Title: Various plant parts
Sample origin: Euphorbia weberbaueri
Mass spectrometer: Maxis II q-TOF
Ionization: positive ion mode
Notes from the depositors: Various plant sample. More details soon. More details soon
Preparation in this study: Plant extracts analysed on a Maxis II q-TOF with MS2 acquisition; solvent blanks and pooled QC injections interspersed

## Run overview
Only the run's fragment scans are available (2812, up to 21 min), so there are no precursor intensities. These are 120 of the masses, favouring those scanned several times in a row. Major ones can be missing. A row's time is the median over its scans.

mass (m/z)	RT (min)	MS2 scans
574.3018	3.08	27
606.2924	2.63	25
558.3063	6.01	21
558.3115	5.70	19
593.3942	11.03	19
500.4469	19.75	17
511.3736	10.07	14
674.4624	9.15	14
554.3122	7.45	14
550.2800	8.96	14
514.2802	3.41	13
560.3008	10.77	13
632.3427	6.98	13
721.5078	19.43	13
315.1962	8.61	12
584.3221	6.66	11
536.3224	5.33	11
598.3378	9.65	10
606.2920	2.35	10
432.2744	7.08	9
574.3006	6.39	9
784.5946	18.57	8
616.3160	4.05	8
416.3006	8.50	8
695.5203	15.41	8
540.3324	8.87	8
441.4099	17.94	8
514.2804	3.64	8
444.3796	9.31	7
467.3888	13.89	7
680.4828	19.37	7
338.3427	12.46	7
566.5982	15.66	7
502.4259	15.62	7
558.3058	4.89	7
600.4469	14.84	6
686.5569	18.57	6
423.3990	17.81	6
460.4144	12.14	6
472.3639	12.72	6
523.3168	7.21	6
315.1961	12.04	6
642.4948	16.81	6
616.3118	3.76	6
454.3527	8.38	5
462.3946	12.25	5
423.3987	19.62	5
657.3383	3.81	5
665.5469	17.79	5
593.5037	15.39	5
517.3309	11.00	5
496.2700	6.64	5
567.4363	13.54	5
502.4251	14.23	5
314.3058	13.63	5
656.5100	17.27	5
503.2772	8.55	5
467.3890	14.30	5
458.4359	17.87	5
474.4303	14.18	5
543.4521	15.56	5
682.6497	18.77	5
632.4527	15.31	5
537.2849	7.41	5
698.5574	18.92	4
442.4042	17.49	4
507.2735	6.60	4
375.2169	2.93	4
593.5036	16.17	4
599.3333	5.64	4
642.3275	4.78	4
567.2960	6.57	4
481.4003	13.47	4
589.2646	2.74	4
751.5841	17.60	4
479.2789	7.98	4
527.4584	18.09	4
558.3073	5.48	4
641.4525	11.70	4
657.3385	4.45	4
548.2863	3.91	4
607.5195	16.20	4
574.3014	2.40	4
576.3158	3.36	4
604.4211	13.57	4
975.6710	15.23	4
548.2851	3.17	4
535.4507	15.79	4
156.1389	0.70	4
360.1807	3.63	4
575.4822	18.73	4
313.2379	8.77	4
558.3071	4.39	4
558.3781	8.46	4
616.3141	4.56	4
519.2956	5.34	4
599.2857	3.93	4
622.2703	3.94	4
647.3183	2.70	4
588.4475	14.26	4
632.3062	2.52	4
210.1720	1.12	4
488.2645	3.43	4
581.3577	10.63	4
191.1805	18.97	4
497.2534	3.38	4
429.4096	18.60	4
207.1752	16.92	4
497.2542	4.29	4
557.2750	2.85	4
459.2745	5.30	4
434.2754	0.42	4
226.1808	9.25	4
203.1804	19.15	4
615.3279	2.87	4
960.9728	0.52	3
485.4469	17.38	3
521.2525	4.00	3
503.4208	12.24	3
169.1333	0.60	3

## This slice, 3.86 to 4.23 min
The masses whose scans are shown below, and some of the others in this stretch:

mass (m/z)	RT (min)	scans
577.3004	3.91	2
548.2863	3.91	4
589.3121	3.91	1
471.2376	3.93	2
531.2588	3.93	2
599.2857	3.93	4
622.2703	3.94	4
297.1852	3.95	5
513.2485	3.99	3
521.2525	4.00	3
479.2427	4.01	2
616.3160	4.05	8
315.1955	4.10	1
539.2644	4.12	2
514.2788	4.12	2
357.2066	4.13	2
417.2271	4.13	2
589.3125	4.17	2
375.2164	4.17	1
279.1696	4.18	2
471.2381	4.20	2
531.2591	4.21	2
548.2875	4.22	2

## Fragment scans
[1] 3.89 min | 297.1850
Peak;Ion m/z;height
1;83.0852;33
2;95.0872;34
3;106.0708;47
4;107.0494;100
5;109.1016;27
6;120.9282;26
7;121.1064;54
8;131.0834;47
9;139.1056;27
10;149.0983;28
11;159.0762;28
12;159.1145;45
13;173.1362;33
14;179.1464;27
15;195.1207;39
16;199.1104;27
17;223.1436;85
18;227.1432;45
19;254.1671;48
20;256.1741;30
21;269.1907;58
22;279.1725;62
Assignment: Neutral losses: H2O to 279.1725, CO to 269.1907. Small ions: 109.1016 C8H13+, 95.0872 C7H11+, 83.0852 C6H11+. No confident formula. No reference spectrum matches.

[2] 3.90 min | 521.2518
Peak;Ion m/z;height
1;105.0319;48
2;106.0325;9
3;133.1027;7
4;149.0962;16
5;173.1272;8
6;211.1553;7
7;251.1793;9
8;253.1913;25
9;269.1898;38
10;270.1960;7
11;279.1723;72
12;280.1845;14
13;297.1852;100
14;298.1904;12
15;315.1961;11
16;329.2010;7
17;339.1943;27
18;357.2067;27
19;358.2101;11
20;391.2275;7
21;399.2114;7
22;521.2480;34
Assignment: Composition C31H37O7+; not identified further. Estimated probability 0.97.
Peak assignments: 105.0319 C7H5O+; 133.1027 C10H13+; 149.0962 C10H13O+; 251.1793 C19H23+; 269.1898 C19H25O+; 279.1723 C20H23O+; 297.1852 C20H25O2+; 315.1961 C20H27O3+; 339.1943 C22H27O3+; 357.2067 C22H29O4+; 391.2275 C26H31O3+; 399.2114 C24H31O5+; 521.2480 C31H37O7+ precursor

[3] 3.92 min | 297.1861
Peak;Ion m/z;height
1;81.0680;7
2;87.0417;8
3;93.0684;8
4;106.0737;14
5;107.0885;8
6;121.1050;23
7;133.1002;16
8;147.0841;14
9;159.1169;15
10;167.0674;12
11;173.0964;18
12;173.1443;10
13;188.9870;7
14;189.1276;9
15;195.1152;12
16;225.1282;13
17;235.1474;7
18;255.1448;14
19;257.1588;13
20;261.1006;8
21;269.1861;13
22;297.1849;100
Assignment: Tentative composition C20H25O2+. This scan alone may not settle the call.

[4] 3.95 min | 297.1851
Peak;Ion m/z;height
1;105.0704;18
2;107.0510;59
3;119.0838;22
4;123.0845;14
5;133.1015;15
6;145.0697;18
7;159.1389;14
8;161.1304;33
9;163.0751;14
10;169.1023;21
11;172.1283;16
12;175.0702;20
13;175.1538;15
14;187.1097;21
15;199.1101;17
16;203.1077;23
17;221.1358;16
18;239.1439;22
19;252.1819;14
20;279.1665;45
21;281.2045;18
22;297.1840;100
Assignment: Tentative composition C20H25O2+. This scan alone may not settle the call.

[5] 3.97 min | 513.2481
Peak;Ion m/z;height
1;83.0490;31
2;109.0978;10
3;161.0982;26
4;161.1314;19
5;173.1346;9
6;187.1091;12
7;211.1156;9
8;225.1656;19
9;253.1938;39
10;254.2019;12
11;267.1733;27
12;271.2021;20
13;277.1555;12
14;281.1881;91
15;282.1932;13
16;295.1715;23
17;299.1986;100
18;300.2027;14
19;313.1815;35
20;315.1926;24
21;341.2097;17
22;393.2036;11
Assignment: Tentative composition C29H37O8+. Estimated probability 0.60.
Peak assignments: 83.0490 C5H7O+; 161.1314 C12H17+; 187.1091 C13H15O+; 211.1156 C8H19O6+; 225.1656 C17H21+; 253.1938 C19H25+; 267.1733 C19H23O+; 271.2021 C19H27O+; 277.1555 C20H21O+; 281.1881 C20H25O+; 299.1986 C20H27O2+; 315.1926 C20H27O3+; 341.2097 C22H29O3+; 393.2036 C25H29O4+
Possible structures for C29H36O8 [M+H]+ (probability): C=C1C(OC(=O)c2ccco2)CCC2(C)CC(OC(C)=O)C3=C(C)C(=O)CC(C(OC(C)=O)C12)C3(C)C, p=14%; none of these, p=86%

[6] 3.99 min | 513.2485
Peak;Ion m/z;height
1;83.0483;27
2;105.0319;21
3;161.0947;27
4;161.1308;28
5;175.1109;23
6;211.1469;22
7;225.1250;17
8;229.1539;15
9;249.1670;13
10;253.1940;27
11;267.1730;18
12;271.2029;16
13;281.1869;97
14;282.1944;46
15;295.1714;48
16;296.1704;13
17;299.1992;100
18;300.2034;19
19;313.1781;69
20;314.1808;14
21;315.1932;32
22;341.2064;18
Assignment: Tentative composition C29H37O8+. This ion alone may not settle the call. Estimated probability 0.73.
Peak assignments: 83.0483 C5H7O+; 105.0319 C7H5O+; 161.0947 C11H13O+; 161.1308 C12H17+; 175.1109 C12H15O+; 211.1469 C16H19+; 225.1250 C16H17O+; 249.1670 C12H25O5+; 253.1940 C19H25+; 267.1730 C19H23O+; 271.2029 C19H27O+; 281.1869 C20H25O+; 299.1992 C20H27O2+; 313.1781 C20H25O3+; 315.1932 C20H27O3+; 341.2064 C22H29O3+

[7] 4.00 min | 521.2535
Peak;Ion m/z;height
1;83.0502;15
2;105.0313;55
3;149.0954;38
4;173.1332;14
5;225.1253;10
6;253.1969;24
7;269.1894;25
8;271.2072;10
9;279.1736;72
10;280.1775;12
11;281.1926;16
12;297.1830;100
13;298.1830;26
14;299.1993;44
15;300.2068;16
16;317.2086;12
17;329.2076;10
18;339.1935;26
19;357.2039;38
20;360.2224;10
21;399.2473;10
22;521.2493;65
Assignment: Tentative composition C31H37O7+. Estimated probability 0.58.
Peak assignments: 83.0502 C5H7O+; 149.0954 C10H13O+; 173.1332 C13H17+; 225.1253 C16H17O+; 253.1969 C19H25+; 269.1894 C19H25O+; 271.2072 C19H27O+; 279.1736 C20H23O+; 297.1830 C20H25O2+; 299.1993 C20H27O2+; 317.2086 C20H29O3+; 329.2076 C21H29O3+; 339.1935 C22H27O3+; 357.2039 C22H29O4+; 521.2493 C31H37O7+ precursor

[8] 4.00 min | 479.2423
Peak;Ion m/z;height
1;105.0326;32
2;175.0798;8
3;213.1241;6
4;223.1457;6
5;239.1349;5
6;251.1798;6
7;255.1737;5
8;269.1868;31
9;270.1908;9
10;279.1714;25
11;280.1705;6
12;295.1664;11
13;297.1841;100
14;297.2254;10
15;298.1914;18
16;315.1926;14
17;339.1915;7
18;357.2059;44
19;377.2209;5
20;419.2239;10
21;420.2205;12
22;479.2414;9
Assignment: Composition C29H35O6+; not identified further. Estimated probability 0.99. Class: Prenol lipids.
Peak assignments: 105.0326 C7H5O+; 223.1457 C17H19+; 251.1798 C19H23+; 255.1737 C18H23O+; 269.1868 C19H25O+; 279.1714 C20H23O+; 295.1664 C20H23O2+; 297.1841 C20H25O2+; 315.1926 C20H27O3+; 339.1915 C22H27O3+; 357.2059 C22H29O4+; 419.2239 C27H31O4+ (C2H4O2 lost); 479.2414 C29H35O6+ precursor

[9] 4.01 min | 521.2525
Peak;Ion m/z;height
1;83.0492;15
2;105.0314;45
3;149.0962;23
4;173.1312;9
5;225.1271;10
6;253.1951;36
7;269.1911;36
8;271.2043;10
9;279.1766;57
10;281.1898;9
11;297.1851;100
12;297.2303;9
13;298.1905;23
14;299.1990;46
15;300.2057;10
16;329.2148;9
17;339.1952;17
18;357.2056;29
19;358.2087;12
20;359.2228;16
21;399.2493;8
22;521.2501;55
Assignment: Tentative composition C31H37O7+. Estimated probability 0.58.
Peak assignments: 83.0492 C5H7O+; 105.0314 C7H5O+; 149.0962 C10H13O+; 173.1312 C13H17+; 225.1271 C16H17O+; 253.1951 C19H25+; 269.1911 C19H25O+; 271.2043 C19H27O+; 281.1898 C20H25O+; 297.1851 C20H25O2+; 299.1990 C20H27O2+; 339.1952 C22H27O3+; 357.2056 C22H29O4+; 359.2228 C22H31O4+; 521.2501 C31H37O7+ precursor

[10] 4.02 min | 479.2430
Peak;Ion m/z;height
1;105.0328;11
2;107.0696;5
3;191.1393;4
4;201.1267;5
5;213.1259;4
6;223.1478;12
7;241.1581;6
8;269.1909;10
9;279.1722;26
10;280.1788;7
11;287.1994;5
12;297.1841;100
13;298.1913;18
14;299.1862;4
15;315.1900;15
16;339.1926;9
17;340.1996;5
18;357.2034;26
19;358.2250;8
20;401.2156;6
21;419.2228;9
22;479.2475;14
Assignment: Tentative composition C29H35O6+. Estimated probability 0.87.
Peak assignments: 105.0328 C7H5O+; 107.0696 C4H11O3+; 201.1267 C14H17O+; 213.1259 C15H17O+; 223.1478 C17H19+; 241.1581 C17H21O+; 269.1909 C19H25O+; 279.1722 C20H23O+; 287.1994 C19H27O2+; 297.1841 C20H25O2+; 339.1926 C22H27O3+; 357.2034 C22H29O4+; 419.2228 C27H31O4+ (C2H4O2 lost); 479.2475 C29H35O6+ precursor

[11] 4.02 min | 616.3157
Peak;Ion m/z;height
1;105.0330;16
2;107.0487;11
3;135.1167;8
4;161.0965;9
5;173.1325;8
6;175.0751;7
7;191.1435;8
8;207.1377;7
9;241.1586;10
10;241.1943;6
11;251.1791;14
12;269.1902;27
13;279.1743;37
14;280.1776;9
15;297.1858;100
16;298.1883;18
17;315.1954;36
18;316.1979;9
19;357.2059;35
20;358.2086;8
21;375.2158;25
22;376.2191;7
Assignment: Ion C33H46NO10+, likely [M+NH4]+ of C33H42O10; structure open. Estimated probability 0.91.
Peak assignments: 105.0330 C7H5O+; 107.0487 C7H7O+; 135.1167 C10H15+; 161.0965 C11H13O+; 173.1325 C13H17+; 175.0751 C11H11O2+; 191.1435 C13H19O+; 207.1377 C13H19O2+; 241.1586 C17H21O+; 241.1943 C18H25+; 251.1791 C19H23+; 269.1902 C19H25O+; 279.1743 C20H23O+; 297.1858 C20H25O2+; 315.1954 C20H27O3+; 357.2059 C22H29O4+; 375.2158 C22H31O5+

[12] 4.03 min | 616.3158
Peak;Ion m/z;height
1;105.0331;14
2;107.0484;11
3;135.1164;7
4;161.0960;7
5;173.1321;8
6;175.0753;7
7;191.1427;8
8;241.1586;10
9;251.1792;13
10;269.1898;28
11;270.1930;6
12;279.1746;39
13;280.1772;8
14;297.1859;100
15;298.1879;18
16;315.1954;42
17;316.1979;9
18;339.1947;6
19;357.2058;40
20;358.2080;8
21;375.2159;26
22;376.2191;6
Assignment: Ion C33H46NO10+, likely [M+NH4]+ of C33H42O10; structure open. Estimated probability 0.91.
Peak assignments: 105.0331 C7H5O+; 107.0484 C7H7O+; 135.1164 C10H15+; 161.0960 C11H13O+; 173.1321 C13H17+; 175.0753 C11H11O2+; 191.1427 C13H19O+; 241.1586 C17H21O+; 251.1792 C19H23+; 269.1898 C19H25O+; 279.1746 C20H23O+; 297.1859 C20H25O2+; 315.1954 C20H27O3+; 339.1947 C22H27O3+; 357.2058 C22H29O4+; 375.2159 C22H31O5+

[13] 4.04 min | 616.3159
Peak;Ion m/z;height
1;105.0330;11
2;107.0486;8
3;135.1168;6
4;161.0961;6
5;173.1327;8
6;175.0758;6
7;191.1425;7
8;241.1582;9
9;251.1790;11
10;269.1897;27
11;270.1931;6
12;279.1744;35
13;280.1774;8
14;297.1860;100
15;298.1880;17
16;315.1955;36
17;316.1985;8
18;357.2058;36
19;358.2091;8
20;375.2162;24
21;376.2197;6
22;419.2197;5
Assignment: Ion C33H46NO10+, likely [M+NH4]+ of C33H42O10; structure open. Estimated probability 0.91.
Peak assignments: 105.0330 C7H5O+; 107.0486 C7H7O+; 135.1168 C10H15+; 161.0961 C11H13O+; 173.1327 C13H17+; 175.0758 C11H11O2+; 191.1425 C13H19O+; 241.1582 C17H21O+; 251.1790 C19H23+; 269.1897 C19H25O+; 279.1744 C20H23O+; 297.1860 C20H25O2+; 315.1955 C20H27O3+; 357.2058 C22H29O4+; 375.2162 C22H31O5+; 419.2197 C27H31O4+

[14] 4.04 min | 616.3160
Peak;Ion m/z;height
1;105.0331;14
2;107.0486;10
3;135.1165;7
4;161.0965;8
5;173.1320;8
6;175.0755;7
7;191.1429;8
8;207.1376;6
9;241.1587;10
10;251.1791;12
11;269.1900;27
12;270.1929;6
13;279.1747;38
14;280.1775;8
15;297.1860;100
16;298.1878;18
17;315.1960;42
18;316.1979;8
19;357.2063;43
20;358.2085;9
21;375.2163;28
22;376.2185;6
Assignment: Ion C33H46NO10+, likely [M+NH4]+ of C33H42O10; structure open. Estimated probability 0.91.
Peak assignments: 105.0331 C7H5O+; 107.0486 C7H7O+; 135.1165 C10H15+; 161.0965 C11H13O+; 173.1320 C13H17+; 175.0755 C11H11O2+; 191.1429 C13H19O+; 207.1376 C13H19O2+; 241.1587 C17H21O+; 251.1791 C19H23+; 269.1900 C19H25O+; 279.1747 C20H23O+; 297.1860 C20H25O2+; 315.1960 C20H27O3+; 357.2063 C22H29O4+; 375.2163 C22H31O5+

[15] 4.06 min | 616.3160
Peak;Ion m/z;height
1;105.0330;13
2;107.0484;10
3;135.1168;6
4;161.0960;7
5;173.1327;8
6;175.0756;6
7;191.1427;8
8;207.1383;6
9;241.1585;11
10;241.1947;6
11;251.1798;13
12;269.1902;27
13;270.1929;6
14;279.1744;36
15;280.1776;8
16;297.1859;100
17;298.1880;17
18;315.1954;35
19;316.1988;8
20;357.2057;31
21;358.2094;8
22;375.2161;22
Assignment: Ion C33H46NO10+, likely [M+NH4]+ of C33H42O10; structure open. Estimated probability 0.91.
Peak assignments: 105.0330 C7H5O+; 107.0484 C7H7O+; 135.1168 C10H15+; 161.0960 C11H13O+; 173.1327 C13H17+; 175.0756 C11H11O2+; 191.1427 C13H19O+; 207.1383 C13H19O2+; 241.1585 C17H21O+; 241.1947 C18H25+; 251.1798 C19H23+; 269.1902 C19H25O+; 279.1744 C20H23O+; 297.1859 C20H25O2+; 315.1954 C20H27O3+; 357.2057 C22H29O4+; 375.2161 C22H31O5+

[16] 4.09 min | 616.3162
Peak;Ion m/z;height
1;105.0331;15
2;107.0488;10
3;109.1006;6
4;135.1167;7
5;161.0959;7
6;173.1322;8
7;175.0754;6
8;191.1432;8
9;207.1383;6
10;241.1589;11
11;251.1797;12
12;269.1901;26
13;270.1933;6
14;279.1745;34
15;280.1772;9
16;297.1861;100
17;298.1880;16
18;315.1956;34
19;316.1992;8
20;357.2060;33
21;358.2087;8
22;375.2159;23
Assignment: Ion C33H46NO10+, likely [M+NH4]+ of C33H42O10; structure open. Estimated probability 0.91.
Peak assignments: 105.0331 C7H5O+; 107.0488 C7H7O+; 109.1006 C8H13+; 135.1167 C10H15+; 161.0959 C11H13O+; 173.1322 C13H17+; 175.0754 C11H11O2+; 191.1432 C13H19O+; 207.1383 C13H19O2+; 241.1589 C17H21O+; 251.1797 C19H23+; 269.1901 C19H25O+; 279.1745 C20H23O+; 297.1861 C20H25O2+; 315.1956 C20H27O3+; 357.2060 C22H29O4+; 375.2159 C22H31O5+

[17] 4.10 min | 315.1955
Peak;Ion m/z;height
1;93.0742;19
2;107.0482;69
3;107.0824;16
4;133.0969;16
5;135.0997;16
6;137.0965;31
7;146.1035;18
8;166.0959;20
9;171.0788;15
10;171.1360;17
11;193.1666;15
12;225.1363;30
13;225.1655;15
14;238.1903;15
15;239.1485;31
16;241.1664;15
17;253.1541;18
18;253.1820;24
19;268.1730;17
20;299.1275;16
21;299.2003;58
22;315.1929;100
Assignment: Tentative composition C20H27O3+. Some main peaks are unassigned, so the spectrum may be mixed.

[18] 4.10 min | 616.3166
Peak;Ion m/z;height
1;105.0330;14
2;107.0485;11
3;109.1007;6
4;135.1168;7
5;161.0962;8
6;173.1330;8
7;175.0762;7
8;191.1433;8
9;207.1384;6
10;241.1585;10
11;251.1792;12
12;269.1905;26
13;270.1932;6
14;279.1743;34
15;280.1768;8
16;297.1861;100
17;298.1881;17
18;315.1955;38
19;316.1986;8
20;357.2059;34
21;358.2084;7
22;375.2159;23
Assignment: Ion C33H46NO10+, likely [M+NH4]+ of C33H42O10; structure open. Estimated probability 0.91.
Peak assignments: 105.0330 C7H5O+; 107.0485 C7H7O+; 109.1007 C8H13+; 135.1168 C10H15+; 161.0962 C11H13O+; 173.1330 C13H17+; 175.0762 C11H11O2+; 191.1433 C13H19O+; 207.1384 C13H19O2+; 241.1585 C17H21O+; 251.1792 C19H23+; 269.1905 C19H25O+; 279.1743 C20H23O+; 297.1861 C20H25O2+; 315.1955 C20H27O3+; 357.2059 C22H29O4+; 375.2159 C22H31O5+

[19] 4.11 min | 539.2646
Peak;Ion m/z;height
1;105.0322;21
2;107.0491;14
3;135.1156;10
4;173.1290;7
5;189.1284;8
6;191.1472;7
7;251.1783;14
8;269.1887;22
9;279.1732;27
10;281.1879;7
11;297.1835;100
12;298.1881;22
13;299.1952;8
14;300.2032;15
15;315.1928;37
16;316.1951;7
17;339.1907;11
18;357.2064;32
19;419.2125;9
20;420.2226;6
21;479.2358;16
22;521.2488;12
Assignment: Composition C31H39O8+; not identified further. Estimated probability 0.99. Class: Prenol lipids.
Peak assignments: 105.0322 C7H5O+; 107.0491 C7H7O+; 135.1156 C10H15+; 189.1284 C13H17O+; 251.1783 C19H23+; 269.1887 C19H25O+; 279.1732 C20H23O+; 281.1879 C20H25O+; 297.1835 C20H25O2+; 315.1928 C20H27O3+; 357.2064 C22H29O4+; 521.2488 C31H37O7+ (H2O lost)

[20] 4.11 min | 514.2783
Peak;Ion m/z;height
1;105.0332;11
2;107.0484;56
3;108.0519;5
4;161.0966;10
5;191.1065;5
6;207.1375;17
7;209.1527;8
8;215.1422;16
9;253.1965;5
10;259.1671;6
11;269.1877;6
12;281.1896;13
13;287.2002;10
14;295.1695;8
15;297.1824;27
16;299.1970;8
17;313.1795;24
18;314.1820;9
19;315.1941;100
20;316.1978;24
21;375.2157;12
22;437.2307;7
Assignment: Ion C29H40NO7+, likely [M+NH4]+ of C29H36O7; structure open. Estimated probability 0.99.
Peak assignments: 105.0332 C7H5O+; 107.0484 C7H7O+; 161.0966 C11H13O+; 191.1065 C12H15O2+; 207.1375 C13H19O2+; 209.1527 C13H21O2+; 215.1422 C15H19O+; 253.1965 C19H25+; 259.1671 C17H23O2+; 269.1877 C19H25O+; 281.1896 C20H25O+; 287.2002 C19H27O2+; 295.1695 C20H23O2+; 297.1824 C20H25O2+; 299.1970 C20H27O2+; 313.1795 C20H25O3+; 315.1941 C20H27O3+; 375.2157 C22H31O5+; 437.2307 C27H33O5+ (C2H7NO2 lost)

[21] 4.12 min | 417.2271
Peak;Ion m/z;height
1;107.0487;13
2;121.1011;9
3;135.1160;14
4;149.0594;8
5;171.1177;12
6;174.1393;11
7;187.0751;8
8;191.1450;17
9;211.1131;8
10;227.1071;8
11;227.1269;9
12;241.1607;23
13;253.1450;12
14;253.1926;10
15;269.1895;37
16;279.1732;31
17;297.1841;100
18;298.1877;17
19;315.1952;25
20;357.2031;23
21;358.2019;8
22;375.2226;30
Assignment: Tentative composition C24H33O6+. Estimated probability 0.85.
Peak assignments: 107.0487 C7H7O+; 121.1011 C9H13+; 135.1160 C10H15+; 149.0594 C9H9O2+; 171.1177 C13H15+; 187.0751 C12H11O2+; 211.1131 C15H15O+; 227.1071 C15H15O2+; 227.1269 C12H19O4+; 241.1607 C17H21O+; 253.1450 C14H21O4+; 253.1926 C19H25+; 269.1895 C19H25O+; 279.1732 C20H23O+; 297.1841 C20H25O2+; 315.1952 C20H27O3+; 357.2031 C22H29O4+ (C2H4O2 lost)

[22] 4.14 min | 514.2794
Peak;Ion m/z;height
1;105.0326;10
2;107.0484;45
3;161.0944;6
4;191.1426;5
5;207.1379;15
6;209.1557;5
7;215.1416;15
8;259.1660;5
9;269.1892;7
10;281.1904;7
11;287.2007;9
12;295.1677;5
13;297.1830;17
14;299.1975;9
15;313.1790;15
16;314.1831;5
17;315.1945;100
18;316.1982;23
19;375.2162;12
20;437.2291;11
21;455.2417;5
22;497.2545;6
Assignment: Ion C29H40NO7+, likely [M+NH4]+ of C29H36O7; structure open. Estimated probability 0.99.
Peak assignments: 105.0326 C7H5O+; 107.0484 C7H7O+; 161.0944 C11H13O+; 191.1426 C13H19O+; 207.1379 C13H19O2+; 215.1416 C15H19O+; 259.1660 C17H23O2+; 269.1892 C19H25O+; 281.1904 C20H25O+; 287.2007 C19H27O2+; 295.1677 C20H23O2+; 297.1830 C20H25O2+; 299.1975 C20H27O2+; 313.1790 C20H25O3+; 315.1945 C20H27O3+; 375.2162 C22H31O5+; 437.2291 C27H33O5+ (C2H7NO2 lost); 455.2417 C27H35O6+ (C2H5NO lost); 497.2545 C29H37O7+ (NH3 lost)

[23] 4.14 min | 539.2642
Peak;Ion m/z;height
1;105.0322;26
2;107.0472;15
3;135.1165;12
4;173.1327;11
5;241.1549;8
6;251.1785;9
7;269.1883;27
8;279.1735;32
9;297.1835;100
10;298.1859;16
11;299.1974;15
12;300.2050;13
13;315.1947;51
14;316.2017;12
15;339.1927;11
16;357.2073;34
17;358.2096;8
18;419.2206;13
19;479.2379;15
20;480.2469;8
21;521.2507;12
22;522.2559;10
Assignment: Composition C31H39O8+; not identified further. Estimated probability 0.99. Class: Prenol lipids.
Peak assignments: 105.0322 C7H5O+; 107.0472 C7H7O+; 135.1165 C10H15+; 173.1327 C13H17+; 251.1785 C19H23+; 269.1883 C19H25O+; 279.1735 C20H23O+; 297.1835 C20H25O2+; 299.1974 C20H27O2+; 315.1947 C20H27O3+; 339.1927 C22H27O3+; 357.2073 C22H29O4+; 419.2206 C27H31O4+; 479.2379 C29H35O6+ (C2H4O2 lost); 521.2507 C31H37O7+ (H2O lost)

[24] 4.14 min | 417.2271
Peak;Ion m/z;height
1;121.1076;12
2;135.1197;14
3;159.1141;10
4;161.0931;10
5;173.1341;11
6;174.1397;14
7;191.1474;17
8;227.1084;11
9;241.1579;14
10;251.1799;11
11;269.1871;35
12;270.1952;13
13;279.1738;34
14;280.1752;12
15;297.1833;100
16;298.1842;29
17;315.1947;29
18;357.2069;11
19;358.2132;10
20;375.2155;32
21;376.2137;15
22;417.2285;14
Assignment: Composition C24H33O6+; not identified further. Estimated probability 0.95.
Peak assignments: 173.1341 C13H17+; 227.1084 C15H15O2+; 241.1579 C17H21O+; 251.1799 C19H23+; 269.1871 C19H25O+; 279.1738 C20H23O+; 297.1833 C20H25O2+; 315.1947 C20H27O3+; 357.2069 C22H29O4+ (C2H4O2 lost); 375.2155 C22H31O5+ (C2H2O lost); 417.2285 C24H33O6+ precursor

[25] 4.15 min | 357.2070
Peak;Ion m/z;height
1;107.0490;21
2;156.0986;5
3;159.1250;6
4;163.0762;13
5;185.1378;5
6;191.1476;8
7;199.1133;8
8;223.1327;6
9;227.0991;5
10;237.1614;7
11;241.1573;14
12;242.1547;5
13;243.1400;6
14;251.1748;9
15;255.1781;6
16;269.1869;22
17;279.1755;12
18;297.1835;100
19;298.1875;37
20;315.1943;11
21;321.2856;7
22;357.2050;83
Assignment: Tentative composition C22H29O4+. Estimated probability 0.60.
Peak assignments: 107.0490 C7H7O+; 163.0762 C10H11O2+; 199.1133 C14H15O+; 223.1327 C13H19O3+; 237.1614 C18H21+; 241.1573 C17H21O+; 243.1400 C16H19O2+; 269.1869 C19H25O+ (C3H4O3 lost); 279.1755 C20H23O+ (C2H6O3 lost); 297.1835 C20H25O2+ (C2H4O2 lost); 315.1943 C20H27O3+ (C2H2O lost); 357.2050 C22H29O4+ precursor

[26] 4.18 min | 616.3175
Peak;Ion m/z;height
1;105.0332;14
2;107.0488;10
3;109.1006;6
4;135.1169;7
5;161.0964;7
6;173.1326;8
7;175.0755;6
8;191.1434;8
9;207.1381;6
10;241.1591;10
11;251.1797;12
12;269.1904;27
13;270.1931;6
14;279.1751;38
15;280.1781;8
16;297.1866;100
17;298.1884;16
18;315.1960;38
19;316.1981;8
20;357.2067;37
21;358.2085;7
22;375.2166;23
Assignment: Ion C33H46NO10+, likely [M+NH4]+ of C33H42O10; structure open. Estimated probability 0.91.
Peak assignments: 105.0332 C7H5O+; 107.0488 C7H7O+; 109.1006 C8H13+; 135.1169 C10H15+; 161.0964 C11H13O+; 173.1326 C13H17+; 175.0755 C11H11O2+; 191.1434 C13H19O+; 207.1381 C13H19O2+; 241.1591 C17H21O+; 251.1797 C19H23+; 269.1904 C19H25O+; 279.1751 C20H23O+; 297.1866 C20H25O2+; 315.1960 C20H27O3+; 357.2067 C22H29O4+; 375.2166 C22H31O5+

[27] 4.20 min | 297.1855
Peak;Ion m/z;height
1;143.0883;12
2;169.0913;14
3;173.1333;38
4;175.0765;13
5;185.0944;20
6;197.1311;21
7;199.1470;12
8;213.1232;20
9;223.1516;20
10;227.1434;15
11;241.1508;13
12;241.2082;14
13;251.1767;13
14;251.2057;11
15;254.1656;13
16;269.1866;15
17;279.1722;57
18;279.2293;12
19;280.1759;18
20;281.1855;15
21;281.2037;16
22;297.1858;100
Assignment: Tentative composition C20H25O2+.

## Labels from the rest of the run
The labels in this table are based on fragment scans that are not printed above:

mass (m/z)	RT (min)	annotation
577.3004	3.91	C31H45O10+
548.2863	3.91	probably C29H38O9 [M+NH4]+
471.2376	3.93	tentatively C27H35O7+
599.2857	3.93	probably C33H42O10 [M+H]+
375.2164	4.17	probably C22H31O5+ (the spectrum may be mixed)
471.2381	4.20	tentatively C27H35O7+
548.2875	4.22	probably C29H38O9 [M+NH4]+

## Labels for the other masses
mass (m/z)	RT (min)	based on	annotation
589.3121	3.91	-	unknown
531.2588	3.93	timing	probably [M+H]+ of the molecule that gives 548.2863 (C29H38O9)
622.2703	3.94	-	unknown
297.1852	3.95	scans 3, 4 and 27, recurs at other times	tentatively C20H25O2+ (perhaps background, or a peak's tail)
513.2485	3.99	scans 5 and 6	tentatively C29H37O8+
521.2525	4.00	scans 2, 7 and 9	C31H37O7+
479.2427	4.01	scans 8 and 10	C29H35O6+
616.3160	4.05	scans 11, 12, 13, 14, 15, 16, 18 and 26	probably C33H42O10 [M+NH4]+
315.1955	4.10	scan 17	tentatively C20H27O3+ (the spectrum may be mixed)
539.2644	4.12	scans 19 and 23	C31H39O8+
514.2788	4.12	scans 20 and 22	probably C29H36O7 [M+NH4]+
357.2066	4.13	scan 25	tentatively C22H29O4+
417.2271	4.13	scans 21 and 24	tentatively C24H33O6+
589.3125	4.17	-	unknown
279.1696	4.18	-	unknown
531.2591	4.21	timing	probably [M+H]+ of the molecule that gives 548.2875 (C29H38O9)

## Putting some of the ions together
- At 3.91 min, 2 masses probably come from one molecule, C29H38O9: 548.2863 [M+NH4]+ and 531.2588 [M+H]+.
- At 4.22 min, 2 masses probably come from one molecule, C29H38O9: 548.2875 [M+NH4]+ and 531.2591 [M+H]+.